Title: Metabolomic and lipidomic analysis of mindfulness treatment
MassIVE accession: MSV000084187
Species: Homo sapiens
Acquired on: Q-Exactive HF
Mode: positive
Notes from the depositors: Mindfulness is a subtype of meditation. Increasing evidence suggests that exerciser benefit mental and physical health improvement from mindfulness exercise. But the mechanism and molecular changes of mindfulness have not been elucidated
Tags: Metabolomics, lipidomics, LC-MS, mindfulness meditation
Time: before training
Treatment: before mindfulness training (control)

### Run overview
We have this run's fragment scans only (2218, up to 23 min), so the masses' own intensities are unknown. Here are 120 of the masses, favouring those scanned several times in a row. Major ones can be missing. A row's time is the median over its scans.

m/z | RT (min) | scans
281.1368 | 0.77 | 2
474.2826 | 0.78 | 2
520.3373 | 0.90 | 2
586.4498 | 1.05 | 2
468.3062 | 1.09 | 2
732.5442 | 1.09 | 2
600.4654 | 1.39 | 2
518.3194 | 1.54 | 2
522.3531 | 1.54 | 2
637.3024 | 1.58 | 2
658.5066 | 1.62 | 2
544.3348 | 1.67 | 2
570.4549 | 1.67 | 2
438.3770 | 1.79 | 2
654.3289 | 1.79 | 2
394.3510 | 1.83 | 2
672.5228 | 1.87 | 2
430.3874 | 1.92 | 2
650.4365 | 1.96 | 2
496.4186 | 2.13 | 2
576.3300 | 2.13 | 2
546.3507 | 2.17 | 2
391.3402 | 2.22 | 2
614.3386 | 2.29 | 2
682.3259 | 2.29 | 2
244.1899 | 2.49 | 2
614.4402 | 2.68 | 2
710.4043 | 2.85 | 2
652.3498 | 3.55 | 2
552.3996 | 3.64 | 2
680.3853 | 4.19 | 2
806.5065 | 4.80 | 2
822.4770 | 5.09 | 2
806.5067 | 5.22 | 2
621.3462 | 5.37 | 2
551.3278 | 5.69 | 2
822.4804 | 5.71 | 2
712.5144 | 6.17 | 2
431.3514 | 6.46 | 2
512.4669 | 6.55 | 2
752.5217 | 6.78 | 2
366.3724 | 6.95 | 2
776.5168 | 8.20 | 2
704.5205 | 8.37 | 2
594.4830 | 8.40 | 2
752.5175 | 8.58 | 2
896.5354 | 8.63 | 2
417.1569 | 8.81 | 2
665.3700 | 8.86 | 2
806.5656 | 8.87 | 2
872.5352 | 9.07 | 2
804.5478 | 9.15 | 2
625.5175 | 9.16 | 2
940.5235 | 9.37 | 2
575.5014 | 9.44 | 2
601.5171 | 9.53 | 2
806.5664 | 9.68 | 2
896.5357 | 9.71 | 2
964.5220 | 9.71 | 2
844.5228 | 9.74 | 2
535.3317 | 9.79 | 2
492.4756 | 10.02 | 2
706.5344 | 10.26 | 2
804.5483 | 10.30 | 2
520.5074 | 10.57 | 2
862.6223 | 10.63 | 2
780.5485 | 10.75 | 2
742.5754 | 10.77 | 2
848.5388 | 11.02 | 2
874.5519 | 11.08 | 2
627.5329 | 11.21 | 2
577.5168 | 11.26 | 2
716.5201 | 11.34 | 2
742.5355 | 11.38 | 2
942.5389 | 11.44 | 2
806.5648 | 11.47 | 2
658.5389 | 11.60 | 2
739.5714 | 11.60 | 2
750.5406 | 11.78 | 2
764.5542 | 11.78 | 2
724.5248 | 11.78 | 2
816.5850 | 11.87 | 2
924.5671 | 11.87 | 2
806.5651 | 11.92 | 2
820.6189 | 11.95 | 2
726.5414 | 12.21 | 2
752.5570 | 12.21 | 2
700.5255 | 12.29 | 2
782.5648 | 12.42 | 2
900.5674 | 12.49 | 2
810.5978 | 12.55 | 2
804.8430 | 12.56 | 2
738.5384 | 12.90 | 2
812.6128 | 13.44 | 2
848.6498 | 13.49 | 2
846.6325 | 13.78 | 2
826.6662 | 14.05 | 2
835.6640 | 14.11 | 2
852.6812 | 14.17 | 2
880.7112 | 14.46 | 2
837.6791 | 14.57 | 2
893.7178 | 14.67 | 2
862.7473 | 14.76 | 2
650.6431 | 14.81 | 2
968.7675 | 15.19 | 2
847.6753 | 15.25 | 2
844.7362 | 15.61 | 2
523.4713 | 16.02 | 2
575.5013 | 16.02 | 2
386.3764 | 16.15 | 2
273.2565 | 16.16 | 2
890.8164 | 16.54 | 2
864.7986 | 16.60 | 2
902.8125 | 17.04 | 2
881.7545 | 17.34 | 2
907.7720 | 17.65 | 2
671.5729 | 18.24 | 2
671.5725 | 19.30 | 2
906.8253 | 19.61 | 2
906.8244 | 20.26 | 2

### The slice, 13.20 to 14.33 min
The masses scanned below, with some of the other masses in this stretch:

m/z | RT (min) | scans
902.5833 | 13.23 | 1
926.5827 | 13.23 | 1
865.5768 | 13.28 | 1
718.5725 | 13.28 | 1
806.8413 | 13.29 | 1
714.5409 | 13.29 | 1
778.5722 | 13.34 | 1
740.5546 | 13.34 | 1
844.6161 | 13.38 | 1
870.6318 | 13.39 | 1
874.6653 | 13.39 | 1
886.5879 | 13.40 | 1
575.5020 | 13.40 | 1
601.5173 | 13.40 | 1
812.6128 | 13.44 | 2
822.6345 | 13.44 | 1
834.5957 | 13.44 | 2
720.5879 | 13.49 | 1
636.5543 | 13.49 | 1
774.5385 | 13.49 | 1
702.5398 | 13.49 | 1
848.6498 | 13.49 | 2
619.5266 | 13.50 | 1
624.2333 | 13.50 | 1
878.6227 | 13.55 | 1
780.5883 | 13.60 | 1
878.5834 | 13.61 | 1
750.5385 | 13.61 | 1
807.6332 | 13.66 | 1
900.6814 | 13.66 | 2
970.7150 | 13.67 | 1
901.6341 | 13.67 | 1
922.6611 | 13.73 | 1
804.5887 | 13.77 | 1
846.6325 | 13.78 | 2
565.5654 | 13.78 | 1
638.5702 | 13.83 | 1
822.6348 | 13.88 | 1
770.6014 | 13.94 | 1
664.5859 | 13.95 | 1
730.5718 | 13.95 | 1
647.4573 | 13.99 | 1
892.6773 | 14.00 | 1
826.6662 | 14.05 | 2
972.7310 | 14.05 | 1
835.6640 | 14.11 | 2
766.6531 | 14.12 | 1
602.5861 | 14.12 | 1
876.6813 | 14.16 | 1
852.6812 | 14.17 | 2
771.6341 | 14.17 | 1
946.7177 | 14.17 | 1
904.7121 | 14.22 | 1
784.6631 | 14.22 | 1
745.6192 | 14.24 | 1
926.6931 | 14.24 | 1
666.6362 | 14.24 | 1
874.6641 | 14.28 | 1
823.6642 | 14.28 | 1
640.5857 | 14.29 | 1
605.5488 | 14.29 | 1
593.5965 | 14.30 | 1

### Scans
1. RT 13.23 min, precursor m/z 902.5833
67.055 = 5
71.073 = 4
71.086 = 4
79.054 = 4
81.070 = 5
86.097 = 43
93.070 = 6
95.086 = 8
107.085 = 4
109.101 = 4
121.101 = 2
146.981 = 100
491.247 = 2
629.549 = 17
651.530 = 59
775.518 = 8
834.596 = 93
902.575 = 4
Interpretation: Tentative composition C49H86NNaO10P+. This ion alone may not settle the call. Confidence 0.71.
Fragment ions: m/z 67.055 C5H7+; m/z 71.086 C5H11+; m/z 79.054 C6H7+; m/z 81.070 C6H9+; m/z 86.097 C5H12N+; m/z 93.070 C7H9+; m/z 95.086 C7H11+; m/z 146.981 C2H5NaO4P+

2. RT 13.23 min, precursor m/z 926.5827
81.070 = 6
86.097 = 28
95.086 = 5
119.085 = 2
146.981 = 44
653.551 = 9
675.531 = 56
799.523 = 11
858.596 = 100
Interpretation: Fragments with one fitting formula: 95.086 C7H11+, 86.097 C5H12N+, 81.070 C6H9+. No formula scored well. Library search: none.

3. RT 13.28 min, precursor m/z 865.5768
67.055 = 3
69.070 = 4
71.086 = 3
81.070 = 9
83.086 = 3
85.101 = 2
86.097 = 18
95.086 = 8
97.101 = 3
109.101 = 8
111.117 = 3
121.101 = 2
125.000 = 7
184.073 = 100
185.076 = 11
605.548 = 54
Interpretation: Fragments with one fitting formula: 109.101 C8H13+, 95.086 C7H11+, 86.097 C5H12N+, 81.070 C6H9+. No formula scored well. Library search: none.

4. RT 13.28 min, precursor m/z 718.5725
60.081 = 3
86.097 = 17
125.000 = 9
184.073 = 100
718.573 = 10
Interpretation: ether phosphatidylcholine; PC O-32:1; C40H80NO7P; [M+H]+.
Fragment ions: m/z 86.097 C5H12N+; m/z 125.000 C2H6O4P+; m/z 184.073 C5H15NO4P+; m/z 718.573 C40H81NO7P+ (precursor)

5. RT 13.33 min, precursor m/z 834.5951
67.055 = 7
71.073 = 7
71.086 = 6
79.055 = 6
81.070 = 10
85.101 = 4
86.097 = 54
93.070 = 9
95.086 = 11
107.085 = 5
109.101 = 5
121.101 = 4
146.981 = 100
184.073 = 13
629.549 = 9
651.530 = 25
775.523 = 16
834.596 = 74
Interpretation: C46H86NNaO8P+; most likely C46H86NO8P as [M+Na]+. No structure assigned. Confidence 0.84. Class: Glycerophospholipids.
Fragment ions: m/z 67.055 C5H7+; m/z 71.086 C5H11+; m/z 79.055 C6H7+; m/z 81.070 C6H9+; m/z 85.101 C6H13+; m/z 86.097 C5H12N+; m/z 93.070 C7H9+; m/z 95.086 C7H11+; m/z 107.085 C8H11+; m/z 109.101 C8H13+; m/z 121.101 C9H13+; m/z 146.981 C2H5NaO4P+; m/z 775.523 C43H77NaO8P+ loss of C3H9N; m/z 834.596 C46H86NNaO8P+ (precursor)

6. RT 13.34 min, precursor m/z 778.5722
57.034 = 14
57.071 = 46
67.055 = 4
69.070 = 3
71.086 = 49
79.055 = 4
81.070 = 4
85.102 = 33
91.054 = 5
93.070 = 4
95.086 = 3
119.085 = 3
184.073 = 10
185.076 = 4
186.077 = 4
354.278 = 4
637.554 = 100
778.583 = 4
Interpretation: Tentative composition C45H81NO7P+. Confidence 0.80. Class: Glycerophospholipids.
Fragment ions: m/z 57.034 C3H5O+; m/z 57.071 C4H9+; m/z 67.055 C5H7+; m/z 71.086 C5H11+; m/z 79.055 C6H7+; m/z 81.070 C6H9+; m/z 85.102 C6H13+; m/z 91.054 C7H7+; m/z 93.070 C7H9+; m/z 184.073 C5H15NO4P+; m/z 778.583 C45H81NO7P+ (precursor)

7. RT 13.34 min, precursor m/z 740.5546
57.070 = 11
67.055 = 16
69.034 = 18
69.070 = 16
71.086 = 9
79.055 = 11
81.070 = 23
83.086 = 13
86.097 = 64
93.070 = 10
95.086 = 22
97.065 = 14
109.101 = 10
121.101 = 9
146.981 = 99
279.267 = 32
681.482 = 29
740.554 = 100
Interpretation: Comes out with scan 4, and the two masses fit one molecule, C40H80NO7P, as [M+H]+ there and [M+Na]+ here. That would make the ion C40H80NNaO7P+.
Fragment ions: m/z 57.070 C4H9+; m/z 67.055 C5H7+; m/z 69.034 C4H5O+; m/z 69.070 C5H9+; m/z 71.086 C5H11+; m/z 79.055 C6H7+; m/z 81.070 C6H9+; m/z 83.086 C6H11+; m/z 86.097 C5H12N+; m/z 93.070 C7H9+; m/z 95.086 C7H11+; m/z 97.065 C6H9O+; m/z 109.101 C8H13+; m/z 121.101 C9H13+; m/z 146.981 C2H5NaO4P+; m/z 681.482 C37H71NaO7P+ loss of C3H9N; m/z 740.554 C40H80NNaO7P+ (precursor)

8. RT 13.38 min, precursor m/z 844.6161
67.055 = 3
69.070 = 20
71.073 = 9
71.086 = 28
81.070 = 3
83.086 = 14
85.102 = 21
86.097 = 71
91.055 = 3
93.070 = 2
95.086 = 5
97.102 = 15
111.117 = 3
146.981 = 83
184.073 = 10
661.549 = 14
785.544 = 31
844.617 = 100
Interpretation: Losses from the precursor: C3H9N to 785.544. Fragments with one fitting formula: 97.102 C7H13+, 95.086 C7H11+, 86.097 C5H12N+, 85.102 C6H13+, 83.086 C6H11+, 71.086 C5H11+, 69.070 C5H9+. No formula scored well. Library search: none.

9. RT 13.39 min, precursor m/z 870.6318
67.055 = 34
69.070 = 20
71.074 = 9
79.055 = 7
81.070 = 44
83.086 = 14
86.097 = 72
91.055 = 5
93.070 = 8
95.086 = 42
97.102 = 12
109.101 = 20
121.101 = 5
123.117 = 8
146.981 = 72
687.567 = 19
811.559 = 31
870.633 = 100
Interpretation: Probably PC O-42:6, C50H90NO7P, as [M+Na]+. This ion alone may not settle the call. Confidence 0.82.
Fragment ions: m/z 67.055 C5H7+; m/z 69.070 C5H9+; m/z 79.055 C6H7+; m/z 81.070 C6H9+; m/z 83.086 C6H11+; m/z 86.097 C5H12N+; m/z 91.055 C7H7+; m/z 93.070 C7H9+; m/z 95.086 C7H11+; m/z 97.102 C7H13+; m/z 109.101 C8H13+; m/z 121.101 C9H13+; m/z 123.117 C9H15+; m/z 146.981 C2H5NaO4P+; m/z 811.559 C47H81NaO7P+ loss of C3H9N; m/z 870.633 C50H90NNaO7P+ (precursor)

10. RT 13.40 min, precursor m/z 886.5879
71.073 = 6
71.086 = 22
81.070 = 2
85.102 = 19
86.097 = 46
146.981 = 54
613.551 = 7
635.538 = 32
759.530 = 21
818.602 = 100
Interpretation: Fragments with one fitting formula: 86.097 C5H12N+, 85.102 C6H13+, 71.086 C5H11+. No formula scored well. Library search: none.

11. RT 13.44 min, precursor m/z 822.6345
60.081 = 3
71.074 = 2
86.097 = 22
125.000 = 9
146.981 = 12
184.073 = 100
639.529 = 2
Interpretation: Probably PC O-40:5, C48H88NO7P, as [M+H]+. Confidence 0.89.
Fragment ions: m/z 86.097 C5H12N+; m/z 125.000 C2H6O4P+; m/z 184.073 C5H15NO4P+

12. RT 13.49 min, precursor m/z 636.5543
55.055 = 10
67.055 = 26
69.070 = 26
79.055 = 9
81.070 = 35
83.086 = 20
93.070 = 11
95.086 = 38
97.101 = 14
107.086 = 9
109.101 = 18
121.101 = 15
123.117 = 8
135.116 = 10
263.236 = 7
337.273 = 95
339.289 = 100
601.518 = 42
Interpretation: Lipid: DG 18:1_18:2 (C39H70O5, [M+NH4]+).
Fragment ions: m/z 55.055 C4H7+; m/z 67.055 C5H7+; m/z 69.070 C5H9+; m/z 79.055 C6H7+; m/z 81.070 C6H9+; m/z 83.086 C6H11+; m/z 93.070 C7H9+; m/z 95.086 C7H11+; m/z 97.101 C7H13+; m/z 107.086 C8H11+; m/z 109.101 C8H13+; m/z 121.101 C9H13+; m/z 123.117 C9H15+; m/z 135.116 C10H15+; m/z 263.236 C18H31O+; m/z 337.273 C21H37O3+; m/z 339.289 C21H39O3+; m/z 601.518 C39H69O4+ loss of H2O + NH3

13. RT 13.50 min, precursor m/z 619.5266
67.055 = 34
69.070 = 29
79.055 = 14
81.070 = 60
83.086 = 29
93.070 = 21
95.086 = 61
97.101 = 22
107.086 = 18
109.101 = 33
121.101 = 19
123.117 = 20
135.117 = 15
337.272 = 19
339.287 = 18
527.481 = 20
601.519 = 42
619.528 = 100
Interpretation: Comes out with scan 12, and the two masses fit one molecule, C39H70O5, as [M+NH4]+ there and [M+H]+ here. That would make the ion C39H71O5+.
Fragment ions: m/z 67.055 C5H7+; m/z 69.070 C5H9+; m/z 79.055 C6H7+; m/z 81.070 C6H9+; m/z 83.086 C6H11+; m/z 93.070 C7H9+; m/z 95.086 C7H11+; m/z 97.101 C7H13+; m/z 107.086 C8H11+; m/z 109.101 C8H13+; m/z 121.101 C9H13+; m/z 123.117 C9H15+; m/z 135.117 C10H15+; m/z 527.481 C36H63O2+ loss of C3H8O3; m/z 601.519 C39H69O4+ loss of H2O; m/z 619.528 C39H71O5+ (precursor)

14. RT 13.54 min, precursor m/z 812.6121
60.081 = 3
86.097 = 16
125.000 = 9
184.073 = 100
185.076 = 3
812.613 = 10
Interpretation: This mass peaks at the same time as that of scan 5, and together they fit one molecule, C46H86NO8P, as [M+Na]+ there and [M+H]+ here. phosphatidylcholine; PC 38:3; C46H86NO8P; [M+H]+. Sum composition; the individual chains are not resolved.
Fragment ions: m/z 86.097 C5H12N+; m/z 125.000 C2H6O4P+; m/z 184.073 C5H15NO4P+; m/z 812.613 C46H87NO8P+ (precursor)

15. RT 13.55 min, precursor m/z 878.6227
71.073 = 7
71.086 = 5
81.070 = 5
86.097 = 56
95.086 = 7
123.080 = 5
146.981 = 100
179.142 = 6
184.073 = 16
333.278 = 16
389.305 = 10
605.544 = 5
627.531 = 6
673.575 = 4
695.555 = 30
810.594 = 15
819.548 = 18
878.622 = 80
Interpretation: Fragments with one fitting formula: 123.080 C8H11O+, 95.086 C7H11+, 86.097 C5H12N+, 81.070 C6H9+. No formula scored well. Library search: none. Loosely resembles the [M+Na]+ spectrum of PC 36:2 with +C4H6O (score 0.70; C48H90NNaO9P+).

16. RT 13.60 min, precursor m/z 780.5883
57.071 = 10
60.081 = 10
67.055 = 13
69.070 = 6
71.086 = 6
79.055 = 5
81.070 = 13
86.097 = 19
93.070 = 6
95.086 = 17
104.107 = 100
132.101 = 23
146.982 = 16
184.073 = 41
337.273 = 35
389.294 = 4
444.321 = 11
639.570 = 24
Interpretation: Tentative composition C45H83NO7P+. Confidence 0.53. Class: Glycerophospholipids.
Fragment ions: m/z 57.071 C4H9+; m/z 60.081 C3H10N+; m/z 67.055 C5H7+; m/z 69.070 C5H9+; m/z 71.086 C5H11+; m/z 79.055 C6H7+; m/z 81.070 C6H9+; m/z 86.097 C5H12N+; m/z 93.070 C7H9+; m/z 95.086 C7H11+; m/z 104.107 C5H14NO+; m/z 132.101 C6H14NO2+; m/z 184.073 C5H15NO4P+; m/z 337.273 C21H37O3+; m/z 639.570 C43H75O3+

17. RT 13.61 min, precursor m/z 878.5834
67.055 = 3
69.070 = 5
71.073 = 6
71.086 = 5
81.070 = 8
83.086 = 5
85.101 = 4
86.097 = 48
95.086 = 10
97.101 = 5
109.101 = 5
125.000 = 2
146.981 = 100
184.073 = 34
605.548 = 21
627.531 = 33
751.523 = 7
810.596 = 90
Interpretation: Fragments with one fitting formula: 109.101 C8H13+, 95.086 C7H11+, 86.097 C5H12N+, 81.070 C6H9+, 69.070 C5H9+. No formula scored well. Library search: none.

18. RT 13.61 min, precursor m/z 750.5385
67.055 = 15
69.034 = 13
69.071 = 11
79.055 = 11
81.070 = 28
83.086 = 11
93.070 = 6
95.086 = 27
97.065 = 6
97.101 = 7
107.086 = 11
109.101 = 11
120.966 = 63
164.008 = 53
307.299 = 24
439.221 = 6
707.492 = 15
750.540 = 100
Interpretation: Composition C41H78NNaO7P+; not identified further. Confidence 0.92. Class: Glycerophospholipids.
Fragment ions: m/z 67.055 C5H7+; m/z 69.034 C4H5O+; m/z 69.071 C5H9+; m/z 79.055 C6H7+; m/z 81.070 C6H9+; m/z 83.086 C6H11+; m/z 93.070 C7H9+; m/z 95.086 C7H11+; m/z 97.065 C6H9O+; m/z 97.101 C7H13+; m/z 107.086 C8H11+; m/z 109.101 C8H13+; m/z 164.008 C2H8NNaO4P+; m/z 439.221 C21H37NaO6P+; m/z 750.540 C41H78NNaO7P+ (precursor)

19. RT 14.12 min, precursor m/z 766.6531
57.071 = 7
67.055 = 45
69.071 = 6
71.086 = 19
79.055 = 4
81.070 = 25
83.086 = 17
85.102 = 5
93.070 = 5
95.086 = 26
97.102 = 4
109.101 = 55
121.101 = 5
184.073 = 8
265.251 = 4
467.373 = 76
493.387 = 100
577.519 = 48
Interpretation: Composition C46H88NO7+; not identified further. Confidence 1.00. Class: Glycerolipids.
Fragment ions: m/z 57.071 C4H9+; m/z 67.055 C5H7+; m/z 69.071 C5H9+; m/z 71.086 C5H11+; m/z 79.055 C6H7+; m/z 81.070 C6H9+; m/z 83.086 C6H11+; m/z 85.102 C6H13+; m/z 93.070 C7H9+; m/z 95.086 C7H11+; m/z 97.102 C7H13+; m/z 109.101 C8H13+; m/z 121.101 C9H13+; m/z 467.373 C28H51O5+; m/z 577.519 C37H69O4+

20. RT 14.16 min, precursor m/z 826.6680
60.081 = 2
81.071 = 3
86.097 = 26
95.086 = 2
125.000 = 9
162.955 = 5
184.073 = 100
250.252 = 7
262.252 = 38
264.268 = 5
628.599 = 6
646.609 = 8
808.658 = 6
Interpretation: [M+H]+ of PC O-40:3, C48H92NO7P (rule-based lipid annotation). Only the total of carbons and double bonds is known.
Fragment ions: m/z 86.097 C5H12N+; m/z 125.000 C2H6O4P+; m/z 184.073 C5H15NO4P+; m/z 262.252 C18H32N+; m/z 808.658 C48H91NO6P+ loss of H2O

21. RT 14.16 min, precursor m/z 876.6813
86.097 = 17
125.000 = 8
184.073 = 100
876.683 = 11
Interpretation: ether phosphatidylcholine; PC O-44:6; C52H94NO7P; [M+H]+.
Fragment ions: m/z 86.097 C5H12N+; m/z 125.000 C2H6O4P+; m/z 184.073 C5H15NO4P+; m/z 876.683 C52H95NO7P+ (precursor)

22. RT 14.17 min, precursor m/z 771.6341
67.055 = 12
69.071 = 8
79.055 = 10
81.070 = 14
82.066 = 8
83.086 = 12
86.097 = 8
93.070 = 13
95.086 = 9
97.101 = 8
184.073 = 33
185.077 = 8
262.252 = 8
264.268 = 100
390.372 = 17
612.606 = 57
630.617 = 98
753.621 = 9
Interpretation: Composition C44H88N2O6P+; not identified further. Confidence 0.98. Class: Organic phosphoric acids and derivatives.
Fragment ions: m/z 67.055 C5H7+; m/z 69.071 C5H9+; m/z 79.055 C6H7+; m/z 81.070 C6H9+; m/z 82.066 C5H8N+; m/z 83.086 C6H11+; m/z 86.097 C5H12N+; m/z 93.070 C7H9+; m/z 95.086 C7H11+; m/z 97.101 C7H13+; m/z 184.073 C5H15NO4P+; m/z 262.252 C18H32N+; m/z 264.268 C18H34N+; m/z 390.372 C26H48NO+; m/z 630.617 C42H80NO2+

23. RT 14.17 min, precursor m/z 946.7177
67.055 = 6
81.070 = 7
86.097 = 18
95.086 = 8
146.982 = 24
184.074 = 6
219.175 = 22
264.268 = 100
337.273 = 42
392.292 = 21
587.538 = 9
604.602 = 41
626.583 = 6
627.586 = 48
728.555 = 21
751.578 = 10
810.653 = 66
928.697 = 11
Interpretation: Lipid Hex2Cer 40:1;O2 (C52H99NO13, [M+H]+); chains and positions are not fixed. Confidence 0.91.
Fragment ions: m/z 67.055 C5H7+; m/z 81.070 C6H9+; m/z 86.097 C5H12N+; m/z 95.086 C7H11+; m/z 219.175 C15H23O+; m/z 264.268 C18H34N+; m/z 337.273 C21H37O3+; m/z 392.292 C24H40O4+•; m/z 587.538 C39H71O3+; m/z 604.602 C40H78NO2+; m/z 728.555 C37H78NO12+

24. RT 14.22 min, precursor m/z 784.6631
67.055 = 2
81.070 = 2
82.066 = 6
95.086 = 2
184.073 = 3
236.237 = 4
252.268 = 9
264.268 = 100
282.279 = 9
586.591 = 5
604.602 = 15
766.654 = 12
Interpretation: HexCer 18:1;O2/22:0, C46H89NO8, [M+H]+; hexosylceramide by its class-specific fragments. Double-bond positions are not determined.
Fragment ions: m/z 82.066 C5H8N+; m/z 236.237 C16H30N+; m/z 252.268 C17H34N+; m/z 264.268 C18H34N+; m/z 282.279 C18H36NO+; m/z 586.591 C40H76NO+; m/z 604.602 C40H78NO2+; m/z 766.654 C46H88NO7+ loss of H2O

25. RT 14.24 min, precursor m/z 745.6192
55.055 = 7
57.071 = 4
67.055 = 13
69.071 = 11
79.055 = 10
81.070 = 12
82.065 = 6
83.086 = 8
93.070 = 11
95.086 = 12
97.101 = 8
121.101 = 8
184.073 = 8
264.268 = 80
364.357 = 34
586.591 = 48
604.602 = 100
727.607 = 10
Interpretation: Composition C42H86N2O6P+; not identified further. Confidence 0.98. Class: Organic phosphoric acids and derivatives.
Fragment ions: m/z 55.055 C4H7+; m/z 67.055 C5H7+; m/z 69.071 C5H9+; m/z 79.055 C6H7+; m/z 81.070 C6H9+; m/z 82.065 C5H8N+; m/z 83.086 C6H11+; m/z 93.070 C7H9+; m/z 95.086 C7H11+; m/z 97.101 C7H13+; m/z 121.101 C9H13+; m/z 184.073 C5H15NO4P+; m/z 264.268 C18H34N+; m/z 364.357 C24H46NO+; m/z 586.591 C40H76NO+; m/z 604.602 C40H78NO2+

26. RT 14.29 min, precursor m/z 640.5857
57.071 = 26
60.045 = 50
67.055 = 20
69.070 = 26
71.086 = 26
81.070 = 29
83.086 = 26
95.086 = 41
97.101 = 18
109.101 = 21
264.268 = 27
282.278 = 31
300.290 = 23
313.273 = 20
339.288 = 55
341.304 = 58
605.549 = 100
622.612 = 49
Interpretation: Composition C39H78NO5+; not identified further. Confidence 1.00. Class: Glycerolipids.
Fragment ions: m/z 57.071 C4H9+; m/z 67.055 C5H7+; m/z 69.070 C5H9+; m/z 71.086 C5H11+; m/z 81.070 C6H9+; m/z 83.086 C6H11+; m/z 95.086 C7H11+; m/z 97.101 C7H13+; m/z 109.101 C8H13+; m/z 264.268 C18H34N+; m/z 282.278 C18H36NO+; m/z 300.290 C18H38NO2+; m/z 313.273 C19H37O3+; m/z 339.288 C21H39O3+; m/z 341.304 C21H41O3+; m/z 605.549 C39H73O4+ loss of H2O + NH3

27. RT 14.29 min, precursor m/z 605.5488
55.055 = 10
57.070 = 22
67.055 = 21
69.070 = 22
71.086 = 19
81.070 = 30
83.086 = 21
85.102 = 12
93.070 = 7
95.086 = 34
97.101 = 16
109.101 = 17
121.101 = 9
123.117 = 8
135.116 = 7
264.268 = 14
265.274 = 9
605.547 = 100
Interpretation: Formula candidates: C39H73O4+, score 0.83. Under C39H73O4+: peaks explained: 135.116 C10H15+, 123.117 C9H15+, 121.101 C9H13+, 109.101 C8H13+, 97.101 C7H13+, 95.086 C7H11+, 93.070 C7H9+, 85.102 C6H13+, 83.086 C6H11+, 81.070 C6H9+, 71.086 C5H11+, 69.070 C5H9+, 67.055 C5H7+, 57.070 C4H9+, 55.055 C4H7+. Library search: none.

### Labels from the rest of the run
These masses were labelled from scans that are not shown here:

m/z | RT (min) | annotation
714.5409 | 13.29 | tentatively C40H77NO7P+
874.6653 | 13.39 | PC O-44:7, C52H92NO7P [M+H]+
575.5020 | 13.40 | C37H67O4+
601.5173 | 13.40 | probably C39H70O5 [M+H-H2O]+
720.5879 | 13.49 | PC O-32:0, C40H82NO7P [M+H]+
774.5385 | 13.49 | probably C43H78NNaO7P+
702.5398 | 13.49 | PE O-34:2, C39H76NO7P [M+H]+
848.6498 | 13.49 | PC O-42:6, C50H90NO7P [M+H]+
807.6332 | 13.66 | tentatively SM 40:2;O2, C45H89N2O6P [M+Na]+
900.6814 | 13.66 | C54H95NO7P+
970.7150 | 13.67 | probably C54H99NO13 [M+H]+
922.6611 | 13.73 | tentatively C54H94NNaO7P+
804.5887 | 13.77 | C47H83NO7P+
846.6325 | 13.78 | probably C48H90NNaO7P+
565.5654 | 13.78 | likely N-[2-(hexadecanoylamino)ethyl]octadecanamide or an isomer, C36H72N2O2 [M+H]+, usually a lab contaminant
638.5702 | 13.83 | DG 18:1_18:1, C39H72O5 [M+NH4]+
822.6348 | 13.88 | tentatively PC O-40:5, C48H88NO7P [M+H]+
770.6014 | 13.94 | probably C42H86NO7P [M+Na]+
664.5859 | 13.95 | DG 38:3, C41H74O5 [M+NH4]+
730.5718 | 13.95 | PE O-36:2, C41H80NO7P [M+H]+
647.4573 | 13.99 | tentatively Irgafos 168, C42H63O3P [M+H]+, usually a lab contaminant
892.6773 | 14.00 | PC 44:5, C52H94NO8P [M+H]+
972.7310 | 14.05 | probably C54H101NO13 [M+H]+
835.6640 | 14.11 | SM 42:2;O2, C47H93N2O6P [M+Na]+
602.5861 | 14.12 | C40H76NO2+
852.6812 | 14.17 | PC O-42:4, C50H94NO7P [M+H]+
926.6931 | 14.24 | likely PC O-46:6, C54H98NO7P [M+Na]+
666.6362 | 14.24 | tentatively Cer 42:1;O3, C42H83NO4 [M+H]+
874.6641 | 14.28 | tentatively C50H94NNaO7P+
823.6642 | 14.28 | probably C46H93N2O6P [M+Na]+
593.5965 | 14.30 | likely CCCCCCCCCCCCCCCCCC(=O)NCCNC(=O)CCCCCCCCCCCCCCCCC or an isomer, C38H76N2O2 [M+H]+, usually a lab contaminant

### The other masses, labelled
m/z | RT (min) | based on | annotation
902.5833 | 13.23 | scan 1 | tentatively C49H86NNaO10P+
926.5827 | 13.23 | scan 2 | not assigned
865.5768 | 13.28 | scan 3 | not assigned
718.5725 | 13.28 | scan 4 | PC O-32:1, C40H80NO7P [M+H]+
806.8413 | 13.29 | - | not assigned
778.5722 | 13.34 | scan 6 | tentatively C45H81NO7P+
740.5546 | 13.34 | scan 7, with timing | probably [M+Na]+ of the molecule that gives 718.5725 (PC O-32:1)
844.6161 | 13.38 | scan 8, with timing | probably [M+Na]+ of the molecule that gives 822.6345 (likely PC O-40:5)
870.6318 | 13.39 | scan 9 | likely PC O-42:6, C50H90NO7P [M+Na]+
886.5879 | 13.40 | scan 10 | not assigned
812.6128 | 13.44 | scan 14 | PC 38:3, C46H86NO8P [M+H]+
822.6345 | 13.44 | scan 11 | likely PC O-40:5, C48H88NO7P [M+H]+
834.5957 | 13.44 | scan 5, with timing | probably [M+Na]+ of the molecule that gives 812.6128 (PC 38:3)
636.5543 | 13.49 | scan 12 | DG 18:1_18:2, C39H70O5 [M+NH4]+
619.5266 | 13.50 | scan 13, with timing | probably [M+H]+ of the molecule that gives 636.5543 (DG 18:1_18:2)
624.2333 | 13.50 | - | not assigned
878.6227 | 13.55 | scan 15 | not assigned
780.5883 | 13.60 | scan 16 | tentatively C45H83NO7P+
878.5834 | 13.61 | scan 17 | not assigned
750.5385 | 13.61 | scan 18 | C41H78NNaO7P+
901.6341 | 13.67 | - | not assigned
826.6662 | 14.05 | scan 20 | PC O-40:3, C48H92NO7P [M+H]+
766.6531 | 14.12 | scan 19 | C46H88NO7+
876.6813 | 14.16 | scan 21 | PC O-44:6, C52H94NO7P [M+H]+
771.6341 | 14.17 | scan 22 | C44H88N2O6P+
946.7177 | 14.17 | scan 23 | Hex2Cer 40:1;O2, C52H99NO13 [M+H]+
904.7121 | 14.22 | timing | probably [M+H]+ of the molecule that gives 926.6931 (likely PC O-46:6)
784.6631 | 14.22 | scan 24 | HexCer 18:1;O2/22:0, C46H89NO8 [M+H]+
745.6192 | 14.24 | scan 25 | C42H86N2O6P+
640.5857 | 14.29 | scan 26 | C39H78NO5+
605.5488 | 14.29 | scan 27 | not assigned

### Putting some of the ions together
- At 13.28 min, 2 masses probably come from one molecule, PC O-32:1 (C40H80NO7P): 718.5725 [M+H]+ and 740.5546 [M+Na]+.
- At 13.44 min, 2 masses probably come from one molecule, PC 38:3 (C46H86NO8P): 812.6128 [M+H]+ and 834.5957 [M+Na]+.
- At 13.44 min, 2 masses probably come from one molecule, likely PC O-40:5 (C48H88NO7P): 822.6345 [M+H]+ and 844.6161 [M+Na]+.
- At 13.49 min, 2 masses probably come from one molecule, DG 18:1_18:2 (C39H70O5): 636.5543 [M+NH4]+ and 619.5266 [M+H]+.
- At 14.24 min, 2 masses probably come from one molecule, likely PC O-46:6 (C54H98NO7P): 926.6931 [M+Na]+ and 904.7121 [M+H]+.